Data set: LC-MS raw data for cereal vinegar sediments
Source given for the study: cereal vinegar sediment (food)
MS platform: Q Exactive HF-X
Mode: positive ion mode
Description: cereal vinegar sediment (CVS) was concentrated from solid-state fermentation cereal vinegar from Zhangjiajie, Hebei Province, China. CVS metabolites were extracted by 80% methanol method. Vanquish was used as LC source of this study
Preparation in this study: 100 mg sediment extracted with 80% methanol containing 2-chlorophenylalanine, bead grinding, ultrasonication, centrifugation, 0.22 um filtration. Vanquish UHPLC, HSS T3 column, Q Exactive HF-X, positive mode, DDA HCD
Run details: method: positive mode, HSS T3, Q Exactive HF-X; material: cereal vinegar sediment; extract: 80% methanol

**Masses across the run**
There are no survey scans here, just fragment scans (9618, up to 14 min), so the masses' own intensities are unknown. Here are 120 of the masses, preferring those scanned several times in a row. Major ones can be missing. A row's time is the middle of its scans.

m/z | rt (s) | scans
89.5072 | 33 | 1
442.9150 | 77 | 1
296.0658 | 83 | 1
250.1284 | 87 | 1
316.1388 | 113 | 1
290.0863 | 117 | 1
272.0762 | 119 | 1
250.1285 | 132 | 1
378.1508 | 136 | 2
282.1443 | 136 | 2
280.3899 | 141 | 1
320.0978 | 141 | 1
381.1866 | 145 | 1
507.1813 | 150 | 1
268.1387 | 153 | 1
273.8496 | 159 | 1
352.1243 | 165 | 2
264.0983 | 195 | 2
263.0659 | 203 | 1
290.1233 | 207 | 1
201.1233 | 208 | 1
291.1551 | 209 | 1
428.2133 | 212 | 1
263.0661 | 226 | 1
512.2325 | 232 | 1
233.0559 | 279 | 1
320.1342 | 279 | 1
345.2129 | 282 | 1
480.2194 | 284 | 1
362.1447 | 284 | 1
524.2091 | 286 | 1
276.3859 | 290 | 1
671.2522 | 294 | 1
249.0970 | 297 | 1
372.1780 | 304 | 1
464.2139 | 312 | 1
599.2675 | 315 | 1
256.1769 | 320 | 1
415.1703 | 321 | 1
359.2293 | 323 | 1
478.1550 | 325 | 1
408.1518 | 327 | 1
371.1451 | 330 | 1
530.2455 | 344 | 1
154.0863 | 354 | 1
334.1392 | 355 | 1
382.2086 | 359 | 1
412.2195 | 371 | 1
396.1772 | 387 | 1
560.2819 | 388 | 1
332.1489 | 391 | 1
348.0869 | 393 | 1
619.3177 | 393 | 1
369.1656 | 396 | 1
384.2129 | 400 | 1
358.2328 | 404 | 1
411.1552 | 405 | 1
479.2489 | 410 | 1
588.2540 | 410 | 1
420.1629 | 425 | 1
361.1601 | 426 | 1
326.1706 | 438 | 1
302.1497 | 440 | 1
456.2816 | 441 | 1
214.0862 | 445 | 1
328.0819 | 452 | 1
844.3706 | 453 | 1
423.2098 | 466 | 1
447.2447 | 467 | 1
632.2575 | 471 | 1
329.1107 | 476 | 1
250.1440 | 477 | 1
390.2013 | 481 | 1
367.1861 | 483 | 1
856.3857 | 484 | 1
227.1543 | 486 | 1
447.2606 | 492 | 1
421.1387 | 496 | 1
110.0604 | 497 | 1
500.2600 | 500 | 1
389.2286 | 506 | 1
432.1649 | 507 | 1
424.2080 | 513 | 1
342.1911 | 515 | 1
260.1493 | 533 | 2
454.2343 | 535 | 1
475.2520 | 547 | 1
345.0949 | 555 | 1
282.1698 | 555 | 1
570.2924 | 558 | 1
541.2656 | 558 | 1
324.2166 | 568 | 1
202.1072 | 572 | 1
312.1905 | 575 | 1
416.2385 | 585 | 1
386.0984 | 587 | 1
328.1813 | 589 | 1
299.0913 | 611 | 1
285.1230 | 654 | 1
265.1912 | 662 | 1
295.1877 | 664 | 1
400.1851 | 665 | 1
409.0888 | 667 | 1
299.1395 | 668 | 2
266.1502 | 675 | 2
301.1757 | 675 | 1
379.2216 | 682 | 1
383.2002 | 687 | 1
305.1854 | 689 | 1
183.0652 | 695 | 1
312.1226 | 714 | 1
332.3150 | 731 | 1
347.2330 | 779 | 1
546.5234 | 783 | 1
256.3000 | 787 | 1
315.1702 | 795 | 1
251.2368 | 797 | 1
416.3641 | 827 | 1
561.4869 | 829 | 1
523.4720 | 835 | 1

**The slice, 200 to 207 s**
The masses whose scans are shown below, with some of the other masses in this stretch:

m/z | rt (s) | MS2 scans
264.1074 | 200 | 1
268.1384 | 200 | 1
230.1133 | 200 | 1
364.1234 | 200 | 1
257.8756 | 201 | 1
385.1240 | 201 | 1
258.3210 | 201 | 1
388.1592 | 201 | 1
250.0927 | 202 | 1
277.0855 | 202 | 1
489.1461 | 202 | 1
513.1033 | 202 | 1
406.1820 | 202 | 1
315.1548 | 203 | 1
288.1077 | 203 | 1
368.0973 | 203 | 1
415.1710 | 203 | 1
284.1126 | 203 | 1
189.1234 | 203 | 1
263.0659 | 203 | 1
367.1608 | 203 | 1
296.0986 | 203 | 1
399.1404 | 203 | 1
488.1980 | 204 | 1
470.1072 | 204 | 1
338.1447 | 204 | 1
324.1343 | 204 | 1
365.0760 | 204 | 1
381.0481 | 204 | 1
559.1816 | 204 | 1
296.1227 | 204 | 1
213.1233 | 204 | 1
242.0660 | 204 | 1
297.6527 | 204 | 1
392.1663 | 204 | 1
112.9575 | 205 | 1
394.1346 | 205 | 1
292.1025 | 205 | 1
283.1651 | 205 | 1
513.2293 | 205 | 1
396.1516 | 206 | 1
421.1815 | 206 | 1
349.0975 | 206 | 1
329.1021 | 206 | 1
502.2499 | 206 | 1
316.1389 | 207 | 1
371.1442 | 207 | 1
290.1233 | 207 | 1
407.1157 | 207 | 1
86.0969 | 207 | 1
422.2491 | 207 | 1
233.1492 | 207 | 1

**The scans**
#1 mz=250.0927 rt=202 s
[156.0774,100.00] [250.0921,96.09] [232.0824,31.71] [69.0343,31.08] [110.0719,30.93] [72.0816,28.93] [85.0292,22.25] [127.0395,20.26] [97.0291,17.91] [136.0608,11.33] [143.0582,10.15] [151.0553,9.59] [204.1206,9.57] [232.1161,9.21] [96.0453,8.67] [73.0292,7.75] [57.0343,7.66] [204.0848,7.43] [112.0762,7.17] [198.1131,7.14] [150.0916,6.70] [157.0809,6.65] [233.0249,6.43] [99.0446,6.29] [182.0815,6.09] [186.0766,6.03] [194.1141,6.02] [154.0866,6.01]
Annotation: Precursor loses H2O to 232.0824. Low-mass fragments fit 156.0774 C6H10N3O2+, 127.0395 C6H7O3+, 112.0762 C6H10NO+, 110.0719 C5H8N3+, 99.0446 C5H7O2+, 97.0291 C5H5O2+, 96.0453 C5H6NO+, 85.0292 C4H5O2+, 73.0292 C3H5O2+, 72.0816 C4H10N+, 69.0343 C4H5O+, 57.0343 C3H5O+. Often a marker: 110.0719 (histidine immonium); isomers are possible.

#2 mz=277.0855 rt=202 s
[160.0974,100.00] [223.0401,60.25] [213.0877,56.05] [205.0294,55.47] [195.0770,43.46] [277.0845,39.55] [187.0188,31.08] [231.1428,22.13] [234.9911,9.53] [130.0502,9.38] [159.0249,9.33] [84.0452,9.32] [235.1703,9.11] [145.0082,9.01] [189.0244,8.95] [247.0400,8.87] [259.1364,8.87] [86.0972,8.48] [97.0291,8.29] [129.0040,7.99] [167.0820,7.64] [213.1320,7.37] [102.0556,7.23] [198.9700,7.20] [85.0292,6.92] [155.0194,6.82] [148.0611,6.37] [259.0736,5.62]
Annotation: Tentative composition C10H17N2O5S+.
Peak formulas, by exact mass: m/z 277.0845 C10H17N2O5S+ precursor; m/z 247.0400 C8H11N2O5S+; m/z 223.0401 C6H11N2O5S+; m/z 213.0877 C9H13N2O4+; m/z 205.0294 C6H9N2O4S+; m/z 195.0770 C9H11N2O3+; m/z 187.0188 C6H7N2O3S+; m/z 167.0820 C8H11N2O2+; m/z 160.0974 C7H14NO3+; m/z 148.0611 C5H10NO4+; m/z 145.0082 C4H5N2O2S+; m/z 130.0502 C5H8NO3+; m/z 102.0556 C4H8NO2+; m/z 97.0291 C5H5O2+; m/z 86.0972 C5H12N+; m/z 85.0292 C4H5O2+; m/z 84.0452 C4H6NO+

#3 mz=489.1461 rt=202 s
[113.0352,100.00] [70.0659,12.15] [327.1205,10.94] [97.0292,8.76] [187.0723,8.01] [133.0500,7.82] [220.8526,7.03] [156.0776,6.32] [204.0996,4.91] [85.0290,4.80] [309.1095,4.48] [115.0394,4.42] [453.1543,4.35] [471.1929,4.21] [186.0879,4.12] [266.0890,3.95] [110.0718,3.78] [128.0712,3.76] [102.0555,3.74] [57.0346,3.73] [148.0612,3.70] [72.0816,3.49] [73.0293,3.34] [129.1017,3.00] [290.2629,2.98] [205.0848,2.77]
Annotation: Tentative composition C18H25N4O12+.
Peak formulas, by exact mass: m/z 327.1205 C14H19N2O7+; m/z 309.1095 C14H17N2O6+; m/z 204.0996 C7H14N3O4+; m/z 187.0723 C7H11N2O4+; m/z 186.0879 C7H12N3O3+; m/z 156.0776 C6H10N3O2+; m/z 133.0500 C5H9O4+; m/z 113.0352 C4H5N2O2+; m/z 97.0292 C5H5O2+; m/z 85.0290 C4H5O2+; m/z 70.0659 C4H8N+

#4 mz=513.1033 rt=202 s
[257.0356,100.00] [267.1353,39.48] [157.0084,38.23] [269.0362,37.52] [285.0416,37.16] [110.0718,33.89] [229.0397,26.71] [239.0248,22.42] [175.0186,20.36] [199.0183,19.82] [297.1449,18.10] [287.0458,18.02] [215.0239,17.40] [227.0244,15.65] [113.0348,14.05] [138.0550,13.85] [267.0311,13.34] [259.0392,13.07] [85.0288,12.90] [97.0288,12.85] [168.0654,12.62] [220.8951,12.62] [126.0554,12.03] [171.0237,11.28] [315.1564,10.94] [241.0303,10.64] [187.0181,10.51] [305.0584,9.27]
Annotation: Low-mass fragments fit 126.0554 C6H8NO2+, 113.0348 C4H5N2O2+, 110.0718 C5H8N3+, 97.0288 C5H5O2+, 85.0288 C4H5O2+. Often a marker: 110.0718 (histidine immonium); isomers are possible.

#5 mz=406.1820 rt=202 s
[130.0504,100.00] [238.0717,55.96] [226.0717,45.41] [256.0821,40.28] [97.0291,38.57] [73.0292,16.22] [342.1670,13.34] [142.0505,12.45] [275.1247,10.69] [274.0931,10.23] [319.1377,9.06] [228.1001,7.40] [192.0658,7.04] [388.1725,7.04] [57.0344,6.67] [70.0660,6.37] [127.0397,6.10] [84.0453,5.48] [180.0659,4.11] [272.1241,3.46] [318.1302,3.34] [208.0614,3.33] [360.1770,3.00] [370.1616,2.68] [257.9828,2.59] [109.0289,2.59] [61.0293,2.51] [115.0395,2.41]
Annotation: Precursor loses CH2O2 + H2O to 342.1670. Low-mass fragments fit 142.0505 C6H8NO3+, 130.0504 C5H8NO3+, 127.0397 C6H7O3+, 97.0291 C5H5O2+, 84.0453 C4H6NO+, 73.0292 C3H5O2+, 70.0660 C4H8N+, 57.0344 C3H5O+.

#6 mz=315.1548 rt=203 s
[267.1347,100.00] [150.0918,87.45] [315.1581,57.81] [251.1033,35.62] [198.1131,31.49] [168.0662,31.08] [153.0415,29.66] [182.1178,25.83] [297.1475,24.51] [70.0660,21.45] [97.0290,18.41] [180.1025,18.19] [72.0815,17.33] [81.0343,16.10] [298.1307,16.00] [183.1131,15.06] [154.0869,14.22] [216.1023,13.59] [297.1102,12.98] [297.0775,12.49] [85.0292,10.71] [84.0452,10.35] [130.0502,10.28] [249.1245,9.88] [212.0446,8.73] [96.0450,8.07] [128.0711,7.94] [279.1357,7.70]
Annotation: Tentative composition C14H23N2O6+.
Peak formulas, by exact mass: m/z 315.1581 C14H23N2O6+ precursor; m/z 298.1307 C14H20NO6+; m/z 279.1357 C14H19N2O4+; m/z 267.1347 C13H19N2O4+; m/z 251.1033 C12H15N2O4+; m/z 249.1245 C13H17N2O3+; m/z 216.1023 C13H14NO2+; m/z 198.1131 C10H16NO3+; m/z 183.1131 C9H15N2O2+; m/z 182.1178 C10H16NO2+; m/z 180.1025 C10H14NO2+; m/z 168.0662 C8H10NO3+; m/z 154.0869 C8H12NO2+; m/z 150.0918 C9H12NO+; m/z 130.0502 C5H8NO3+; m/z 128.0711 C6H10NO2+; m/z 97.0290 C5H5O2+; m/z 96.0450 C5H6NO+; m/z 85.0292 C4H5O2+; m/z 84.0452 C4H6NO+; m/z 81.0343 C5H5O+; m/z 72.0815 C4H10N+; m/z 70.0660 C4H8N+

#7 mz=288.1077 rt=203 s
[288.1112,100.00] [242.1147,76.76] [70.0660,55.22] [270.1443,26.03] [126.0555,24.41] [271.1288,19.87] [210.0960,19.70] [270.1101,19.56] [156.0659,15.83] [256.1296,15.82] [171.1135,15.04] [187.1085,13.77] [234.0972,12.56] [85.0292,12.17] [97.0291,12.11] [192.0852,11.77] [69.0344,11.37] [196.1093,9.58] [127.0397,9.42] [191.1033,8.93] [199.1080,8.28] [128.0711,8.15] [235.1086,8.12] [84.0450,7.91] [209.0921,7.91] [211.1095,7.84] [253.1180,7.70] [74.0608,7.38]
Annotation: Precursor loses C5H8O4 to 156.0659, C6H10O5 to 126.0555, C8H13NO5 to 85.0292. Low-mass fragments fit 156.0659 C7H10NO3+, 128.0711 C6H10NO2+, 127.0397 C6H7O3+, 126.0555 C6H8NO2+, 97.0291 C5H5O2+, 85.0292 C4H5O2+, 84.0450 C4H6NO+, 74.0608 C3H8NO+, 70.0660 C4H8N+, 69.0344 C4H5O+. Often a marker: 70.0660 (proline immonium); isomers are possible.

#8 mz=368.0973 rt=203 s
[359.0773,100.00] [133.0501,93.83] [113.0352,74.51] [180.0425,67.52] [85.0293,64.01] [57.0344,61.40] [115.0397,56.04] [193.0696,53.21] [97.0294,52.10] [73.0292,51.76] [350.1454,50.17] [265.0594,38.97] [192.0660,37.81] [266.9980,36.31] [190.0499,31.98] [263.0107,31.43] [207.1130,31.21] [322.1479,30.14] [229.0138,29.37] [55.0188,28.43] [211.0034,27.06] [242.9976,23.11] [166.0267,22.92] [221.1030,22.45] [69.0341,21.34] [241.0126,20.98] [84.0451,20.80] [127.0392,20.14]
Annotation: Tentative composition C16H18NO9+.
Peak formulas, by exact mass: m/z 265.0594 C12H11NO6+•; m/z 192.0660 C10H10NO3+; m/z 190.0499 C10H8NO3+; m/z 180.0425 C9H8O4+•; m/z 166.0267 C8H6O4+•; m/z 133.0501 C5H9O4+; m/z 127.0392 C6H7O3+; m/z 115.0397 C5H7O3+; m/z 97.0294 C5H5O2+; m/z 85.0293 C4H5O2+; m/z 84.0451 C4H6NO+; m/z 73.0292 C3H5O2+; m/z 69.0341 C4H5O+; m/z 57.0344 C3H5O+; m/z 55.0188 C3H3O+

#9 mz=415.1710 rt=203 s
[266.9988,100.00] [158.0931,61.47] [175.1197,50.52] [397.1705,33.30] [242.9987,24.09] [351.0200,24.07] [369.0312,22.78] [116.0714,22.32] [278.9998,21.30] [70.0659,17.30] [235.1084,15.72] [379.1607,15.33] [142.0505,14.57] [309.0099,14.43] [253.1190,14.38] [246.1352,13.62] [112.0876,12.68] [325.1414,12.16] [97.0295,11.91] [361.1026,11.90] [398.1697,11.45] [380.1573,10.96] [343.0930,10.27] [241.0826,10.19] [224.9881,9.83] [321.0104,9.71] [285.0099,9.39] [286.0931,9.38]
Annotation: Precursor loses C6H10O5 to 253.1190, C6H12O6 to 235.1084. Low-mass fragments fit 158.0931 C6H12N3O2+, 142.0505 C6H8NO3+, 116.0714 C5H10NO2+, 112.0876 C5H10N3+, 97.0295 C5H5O2+, 70.0659 C4H8N+. Often a marker: 70.0659 (proline immonium); isomers are possible.

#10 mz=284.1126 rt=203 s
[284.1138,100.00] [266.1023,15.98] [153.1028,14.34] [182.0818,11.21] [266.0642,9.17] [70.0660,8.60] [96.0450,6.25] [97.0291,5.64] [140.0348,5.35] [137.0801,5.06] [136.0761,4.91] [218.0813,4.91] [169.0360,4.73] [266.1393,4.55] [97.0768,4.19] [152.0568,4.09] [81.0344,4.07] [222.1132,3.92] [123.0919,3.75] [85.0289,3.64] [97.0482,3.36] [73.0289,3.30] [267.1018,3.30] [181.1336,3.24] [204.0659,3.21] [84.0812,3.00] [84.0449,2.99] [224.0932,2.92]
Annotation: Tentative composition C13H18NO6+. A better scan would help confirm this.
Peak formulas, by exact mass: m/z 284.1138 C13H18NO6+ precursor; m/z 224.0932 C11H14NO4+; m/z 222.1132 C12H16NO3+; m/z 218.0813 C12H12NO3+; m/z 204.0659 C11H10NO3+; m/z 182.0818 C9H12NO3+; m/z 152.0568 C4H10NO5+; m/z 140.0348 C6H6NO3+; m/z 136.0761 C8H10NO+; m/z 97.0291 C5H5O2+; m/z 96.0450 C5H6NO+; m/z 85.0289 C4H5O2+; m/z 84.0812 C5H10N+; m/z 84.0449 C4H6NO+; m/z 81.0344 C5H5O+; m/z 73.0289 C3H5O2+; m/z 70.0660 C4H8N+

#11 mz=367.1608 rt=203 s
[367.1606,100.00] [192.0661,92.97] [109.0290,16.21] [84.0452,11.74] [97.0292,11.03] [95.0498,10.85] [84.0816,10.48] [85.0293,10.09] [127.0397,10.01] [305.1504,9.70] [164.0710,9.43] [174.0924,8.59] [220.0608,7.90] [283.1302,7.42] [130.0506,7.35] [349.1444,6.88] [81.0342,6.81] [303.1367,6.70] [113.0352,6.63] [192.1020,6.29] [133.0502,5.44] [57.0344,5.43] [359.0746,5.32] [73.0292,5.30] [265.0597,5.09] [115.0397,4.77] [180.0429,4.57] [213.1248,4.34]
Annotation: Low-mass fragments fit 133.0502 C5H9O4+, 130.0506 C5H8NO3+, 127.0397 C6H7O3+, 115.0397 C5H7O3+, 113.0352 C4H5N2O2+, 109.0290 C6H5O2+, 97.0292 C5H5O2+, 95.0498 C6H7O+, 85.0293 C4H5O2+, 84.0816 C5H10N+, 84.0452 C4H6NO+, 81.0342 C5H5O+, 73.0292 C3H5O2+, 57.0344 C3H5O+. Candidate ion formulas, none certain: C16H23N4O6+, score 0.28.

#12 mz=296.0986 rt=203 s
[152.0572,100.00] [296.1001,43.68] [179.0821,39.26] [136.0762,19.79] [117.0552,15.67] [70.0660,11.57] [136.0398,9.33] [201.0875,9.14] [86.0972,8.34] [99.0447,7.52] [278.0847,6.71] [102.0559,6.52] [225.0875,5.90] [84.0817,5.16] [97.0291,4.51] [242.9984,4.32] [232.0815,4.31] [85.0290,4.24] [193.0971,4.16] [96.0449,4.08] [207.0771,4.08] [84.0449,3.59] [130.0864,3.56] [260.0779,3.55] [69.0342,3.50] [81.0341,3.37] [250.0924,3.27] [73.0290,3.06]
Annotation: Ion C11H14N5O5+, likely [M+H]+ of C11H13N5O5; structure open.
Peak formulas, by exact mass: m/z 296.1001 C11H14N5O5+ precursor; m/z 225.0875 C10H13N2O4+; m/z 207.0771 C10H11N2O3+; m/z 201.0875 C8H13N2O4+; m/z 179.0821 C9H11N2O2+; m/z 152.0572 C5H6N5O+; m/z 136.0762 C8H10NO+; m/z 136.0398 C7H6NO2+; m/z 117.0552 C5H9O3+; m/z 102.0559 C4H8NO2+; m/z 99.0447 C5H7O2+; m/z 97.0291 C5H5O2+; m/z 96.0449 C5H6NO+; m/z 85.0290 C4H5O2+; m/z 84.0817 C5H10N+; m/z 70.0660 C4H8N+

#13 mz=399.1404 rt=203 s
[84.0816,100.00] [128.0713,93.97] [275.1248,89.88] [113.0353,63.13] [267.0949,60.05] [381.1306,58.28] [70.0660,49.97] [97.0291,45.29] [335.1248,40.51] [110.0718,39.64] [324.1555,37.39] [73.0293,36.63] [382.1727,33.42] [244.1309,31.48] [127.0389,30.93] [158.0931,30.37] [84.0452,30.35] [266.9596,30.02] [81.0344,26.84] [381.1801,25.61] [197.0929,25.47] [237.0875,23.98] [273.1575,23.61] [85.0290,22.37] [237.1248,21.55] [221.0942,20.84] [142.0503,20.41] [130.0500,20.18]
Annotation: Precursor loses H2O to 381.1306. Low-mass fragments fit 158.0931 C6H12N3O2+, 142.0503 C6H8NO3+, 130.0500 C5H8NO3+, 128.0713 C6H10NO2+, 113.0353 C4H5N2O2+, 110.0718 C5H8N3+, 97.0291 C5H5O2+, 85.0290 C4H5O2+, 84.0816 C5H10N+, 84.0452 C4H6NO+, 81.0344 C5H5O+, 73.0293 C3H5O2+, 70.0660 C4H8N+. Often a marker: 110.0718 (histidine immonium), 84.0816 (lysine or pipecolate immonium), 84.0452 (glutamate or glutamine fragment); isomers are possible.

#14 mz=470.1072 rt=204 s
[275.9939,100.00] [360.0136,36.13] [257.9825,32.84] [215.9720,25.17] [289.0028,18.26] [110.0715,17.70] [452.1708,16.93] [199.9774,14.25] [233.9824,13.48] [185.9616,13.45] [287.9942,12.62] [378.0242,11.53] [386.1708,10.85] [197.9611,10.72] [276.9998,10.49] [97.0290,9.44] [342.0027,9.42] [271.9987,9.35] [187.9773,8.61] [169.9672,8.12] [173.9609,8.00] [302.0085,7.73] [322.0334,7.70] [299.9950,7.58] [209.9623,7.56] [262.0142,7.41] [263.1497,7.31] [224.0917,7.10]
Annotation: Probably not a sample metabolite as such: iron adduct ion, FeC16H30O12+.

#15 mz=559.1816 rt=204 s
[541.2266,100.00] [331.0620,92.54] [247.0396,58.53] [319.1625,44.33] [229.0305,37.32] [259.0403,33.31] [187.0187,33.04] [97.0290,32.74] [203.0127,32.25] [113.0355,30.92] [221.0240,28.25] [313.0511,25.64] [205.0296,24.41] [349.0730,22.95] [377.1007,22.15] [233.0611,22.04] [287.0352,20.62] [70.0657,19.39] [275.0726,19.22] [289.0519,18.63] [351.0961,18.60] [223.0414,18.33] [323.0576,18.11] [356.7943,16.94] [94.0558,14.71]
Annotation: Low-mass fragments fit 113.0355 C4H5N2O2+, 97.0290 C5H5O2+, 70.0657 C4H8N+. Often a marker: 70.0657 (proline immonium); isomers are possible.

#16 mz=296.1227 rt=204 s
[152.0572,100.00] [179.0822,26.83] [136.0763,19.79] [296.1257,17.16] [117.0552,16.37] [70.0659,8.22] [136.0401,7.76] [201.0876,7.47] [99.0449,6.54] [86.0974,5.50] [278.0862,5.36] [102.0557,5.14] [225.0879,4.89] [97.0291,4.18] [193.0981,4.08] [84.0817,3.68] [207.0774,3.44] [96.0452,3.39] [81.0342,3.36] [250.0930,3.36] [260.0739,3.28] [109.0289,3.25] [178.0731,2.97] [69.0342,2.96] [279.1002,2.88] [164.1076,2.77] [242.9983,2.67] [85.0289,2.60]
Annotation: Low-mass fragments fit 136.0763 C8H10NO+, 117.0552 C5H9O3+, 102.0557 C4H8NO2+, 99.0449 C5H7O2+, 86.0974 C5H12N+, 70.0659 C4H8N+. Often a marker: 136.0763 (tyrosine immonium); isomers are possible.

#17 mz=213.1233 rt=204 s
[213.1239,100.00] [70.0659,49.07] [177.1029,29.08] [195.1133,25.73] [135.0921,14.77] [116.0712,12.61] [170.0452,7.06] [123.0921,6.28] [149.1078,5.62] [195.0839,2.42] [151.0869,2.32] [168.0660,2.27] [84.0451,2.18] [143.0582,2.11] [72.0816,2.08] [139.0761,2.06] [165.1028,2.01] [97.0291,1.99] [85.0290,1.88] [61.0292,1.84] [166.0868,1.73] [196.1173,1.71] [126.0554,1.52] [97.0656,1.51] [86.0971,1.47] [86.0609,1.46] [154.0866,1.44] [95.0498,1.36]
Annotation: Composition C10H17N2O3+; not identified further.
Peak formulas, by exact mass: m/z 213.1239 C10H17N2O3+ precursor; m/z 195.1133 C10H15N2O2+; m/z 177.1029 C10H13N2O+; m/z 168.0660 C8H10NO3+; m/z 165.1028 C9H13N2O+; m/z 151.0869 C8H11N2O+; m/z 149.1078 C9H13N2+; m/z 139.0761 C8H11O2+; m/z 135.0921 C8H11N2+; m/z 123.0921 C7H11N2+; m/z 116.0712 C5H10NO2+; m/z 97.0291 C5H5O2+; m/z 84.0451 C4H6NO+; m/z 72.0816 C4H10N+; m/z 70.0659 C4H8N+

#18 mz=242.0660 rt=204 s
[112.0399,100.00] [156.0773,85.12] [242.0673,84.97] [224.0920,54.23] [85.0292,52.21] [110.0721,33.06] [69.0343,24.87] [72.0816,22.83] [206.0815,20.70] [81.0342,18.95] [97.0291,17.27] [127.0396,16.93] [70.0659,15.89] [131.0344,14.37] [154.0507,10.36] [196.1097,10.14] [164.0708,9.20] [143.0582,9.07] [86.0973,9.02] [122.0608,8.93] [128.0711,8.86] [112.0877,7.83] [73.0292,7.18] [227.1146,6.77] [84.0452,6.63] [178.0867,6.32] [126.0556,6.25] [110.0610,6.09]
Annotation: Low-mass fragments fit 154.0507 C7H8NO3+, 128.0711 C6H10NO2+, 127.0396 C6H7O3+, 126.0556 C6H8NO2+, 122.0608 C7H8NO+, 112.0399 C5H6NO2+, 110.0721 C5H8N3+, 110.0610 C6H8NO+, 97.0291 C5H5O2+, 86.0973 C5H12N+, 85.0292 C4H5O2+, 84.0452 C4H6NO+, 81.0342 C5H5O+, 73.0292 C3H5O2+, 72.0816 C4H10N+, 70.0659 C4H8N+, 69.0343 C4H5O+. Often a marker: 110.0721 (histidine immonium), 70.0659 (proline immonium); isomers are possible.

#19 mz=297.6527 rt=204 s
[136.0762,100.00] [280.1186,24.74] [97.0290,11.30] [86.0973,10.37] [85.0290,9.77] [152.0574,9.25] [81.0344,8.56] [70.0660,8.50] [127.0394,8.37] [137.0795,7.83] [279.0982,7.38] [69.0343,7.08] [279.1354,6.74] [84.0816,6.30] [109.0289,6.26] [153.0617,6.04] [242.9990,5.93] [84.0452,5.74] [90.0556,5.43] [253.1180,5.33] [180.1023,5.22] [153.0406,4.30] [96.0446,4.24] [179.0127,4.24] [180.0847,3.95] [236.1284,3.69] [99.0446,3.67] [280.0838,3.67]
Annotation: Low-mass fragments fit 97.0290 C5H5O2+, 90.0556 C3H8NO2+, 86.0973 C5H12N+, 85.0290 C4H5O2+, 84.0816 C5H10N+, 84.0452 C4H6NO+, 81.0344 C5H5O+, 70.0660 C4H8N+, 69.0343 C4H5O+.

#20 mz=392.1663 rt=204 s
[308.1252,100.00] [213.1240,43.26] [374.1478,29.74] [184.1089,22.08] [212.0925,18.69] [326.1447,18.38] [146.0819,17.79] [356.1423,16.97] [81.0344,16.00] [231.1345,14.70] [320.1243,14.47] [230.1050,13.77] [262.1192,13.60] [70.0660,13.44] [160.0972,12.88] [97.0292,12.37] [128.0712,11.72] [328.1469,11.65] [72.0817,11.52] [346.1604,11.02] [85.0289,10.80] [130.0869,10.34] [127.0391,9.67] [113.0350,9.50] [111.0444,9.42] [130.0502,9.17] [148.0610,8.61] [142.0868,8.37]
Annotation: Tentative composition C15H26N3O9+. Another ion of the same compound would help confirm this.
Peak formulas, by exact mass: m/z 308.1252 C14H18N3O5+; m/z 262.1192 C13H16N3O3+; m/z 231.1345 C10H19N2O4+; m/z 213.1240 C10H17N2O3+; m/z 212.0925 C10H14NO4+; m/z 184.1089 C8H14N3O2+; m/z 160.0972 C7H14NO3+; m/z 148.0610 C5H10NO4+; m/z 146.0819 C6H12NO3+; m/z 142.0868 C7H12NO2+; m/z 130.0869 C6H12NO2+; m/z 130.0502 C5H8NO3+; m/z 128.0712 C6H10NO2+; m/z 127.0391 C6H7O3+; m/z 113.0350 C4H5N2O2+; m/z 111.0444 C6H7O2+; m/z 97.0292 C5H5O2+; m/z 85.0289 C4H5O2+; m/z 81.0344 C5H5O+; m/z 72.0817 C4H10N+; m/z 70.0660 C4H8N+

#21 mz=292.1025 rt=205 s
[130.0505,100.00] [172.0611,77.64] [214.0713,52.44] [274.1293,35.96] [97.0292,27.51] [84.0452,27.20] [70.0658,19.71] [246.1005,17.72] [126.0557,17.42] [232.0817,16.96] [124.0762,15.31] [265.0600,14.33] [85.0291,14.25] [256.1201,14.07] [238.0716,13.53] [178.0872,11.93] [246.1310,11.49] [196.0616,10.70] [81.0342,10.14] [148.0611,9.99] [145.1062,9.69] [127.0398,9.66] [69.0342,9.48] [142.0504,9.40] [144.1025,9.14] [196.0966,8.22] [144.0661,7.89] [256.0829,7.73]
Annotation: Composition C11H18NO8+; not identified further.
Peak formulas, by exact mass: m/z 256.0829 C11H14NO6+; m/z 238.0716 C11H12NO5+; m/z 232.0817 C9H14NO6+; m/z 214.0713 C9H12NO5+; m/z 196.0616 C9H10NO4+; m/z 178.0872 C10H12NO2+; m/z 172.0611 C7H10NO4+; m/z 148.0611 C5H10NO4+; m/z 144.1025 C7H14NO2+; m/z 144.0661 C6H10NO3+; m/z 142.0504 C6H8NO3+; m/z 130.0505 C5H8NO3+; m/z 127.0398 C6H7O3+; m/z 126.0557 C6H8NO2+; m/z 124.0762 C7H10NO+; m/z 97.0292 C5H5O2+; m/z 85.0291 C4H5O2+; m/z 84.0452 C4H6NO+; m/z 81.0342 C5H5O+; m/z 70.0658 C4H8N+; m/z 69.0342 C4H5O+

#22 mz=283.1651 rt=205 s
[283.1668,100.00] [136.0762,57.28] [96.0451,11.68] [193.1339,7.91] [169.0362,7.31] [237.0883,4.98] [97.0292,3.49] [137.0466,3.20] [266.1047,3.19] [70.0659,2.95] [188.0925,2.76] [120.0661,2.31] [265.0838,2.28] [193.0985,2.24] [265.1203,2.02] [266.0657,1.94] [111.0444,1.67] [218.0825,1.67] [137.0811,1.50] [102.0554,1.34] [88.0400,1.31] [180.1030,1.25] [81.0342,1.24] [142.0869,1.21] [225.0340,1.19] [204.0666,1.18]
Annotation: Tentative composition C14H23N2O4+.
Peak formulas, by exact mass: m/z 283.1668 C14H23N2O4+ precursor; m/z 193.1339 C11H17N2O+; m/z 188.0925 C8H14NO4+; m/z 136.0762 C8H10NO+; m/z 120.0661 C4H10NO3+; m/z 97.0292 C5H5O2+; m/z 96.0451 C5H6NO+; m/z 70.0659 C4H8N+

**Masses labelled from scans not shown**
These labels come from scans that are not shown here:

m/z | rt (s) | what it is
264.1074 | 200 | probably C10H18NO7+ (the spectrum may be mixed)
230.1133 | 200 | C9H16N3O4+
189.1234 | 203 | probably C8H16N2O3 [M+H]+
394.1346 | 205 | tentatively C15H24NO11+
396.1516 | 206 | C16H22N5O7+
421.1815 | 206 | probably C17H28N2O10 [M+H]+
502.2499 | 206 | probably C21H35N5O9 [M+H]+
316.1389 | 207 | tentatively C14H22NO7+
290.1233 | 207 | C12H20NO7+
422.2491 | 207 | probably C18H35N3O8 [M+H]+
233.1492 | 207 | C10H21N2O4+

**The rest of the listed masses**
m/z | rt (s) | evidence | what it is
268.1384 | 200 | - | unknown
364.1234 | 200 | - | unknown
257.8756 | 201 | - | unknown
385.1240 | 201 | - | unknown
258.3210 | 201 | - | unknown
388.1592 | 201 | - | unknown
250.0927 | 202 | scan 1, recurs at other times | unknown (perhaps background, or a peak's tail)
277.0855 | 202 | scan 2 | tentatively C10H17N2O5S+
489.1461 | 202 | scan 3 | tentatively C18H25N4O12+
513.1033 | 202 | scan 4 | unknown
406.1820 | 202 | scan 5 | unknown
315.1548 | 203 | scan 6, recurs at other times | tentatively C14H23N2O6+ (perhaps background, or a peak's tail)
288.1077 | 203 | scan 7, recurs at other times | unknown (perhaps background, or a peak's tail)
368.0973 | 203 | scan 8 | tentatively C16H18NO9+
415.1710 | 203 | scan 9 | unknown
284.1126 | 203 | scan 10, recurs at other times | tentatively C13H18NO6+ (perhaps background, or a peak's tail)
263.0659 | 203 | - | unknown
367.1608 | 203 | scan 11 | unknown
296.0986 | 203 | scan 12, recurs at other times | probably C11H13N5O5 [M+H]+ (perhaps background, or a peak's tail)
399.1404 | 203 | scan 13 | unknown
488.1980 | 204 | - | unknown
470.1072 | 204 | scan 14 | probably an iron adduct ion
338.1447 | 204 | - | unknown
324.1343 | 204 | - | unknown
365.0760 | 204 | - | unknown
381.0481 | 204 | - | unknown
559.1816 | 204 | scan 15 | unknown
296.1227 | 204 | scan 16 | unknown
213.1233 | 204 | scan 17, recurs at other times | C10H17N2O3+ (perhaps background, or a peak's tail)
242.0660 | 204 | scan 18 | unknown
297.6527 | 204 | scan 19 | unknown
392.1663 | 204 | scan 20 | tentatively C15H26N3O9+
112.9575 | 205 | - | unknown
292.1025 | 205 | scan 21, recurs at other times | C11H18NO8+ (perhaps background, or a peak's tail)
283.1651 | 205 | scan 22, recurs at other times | tentatively C14H23N2O4+ (perhaps background, or a peak's tail)
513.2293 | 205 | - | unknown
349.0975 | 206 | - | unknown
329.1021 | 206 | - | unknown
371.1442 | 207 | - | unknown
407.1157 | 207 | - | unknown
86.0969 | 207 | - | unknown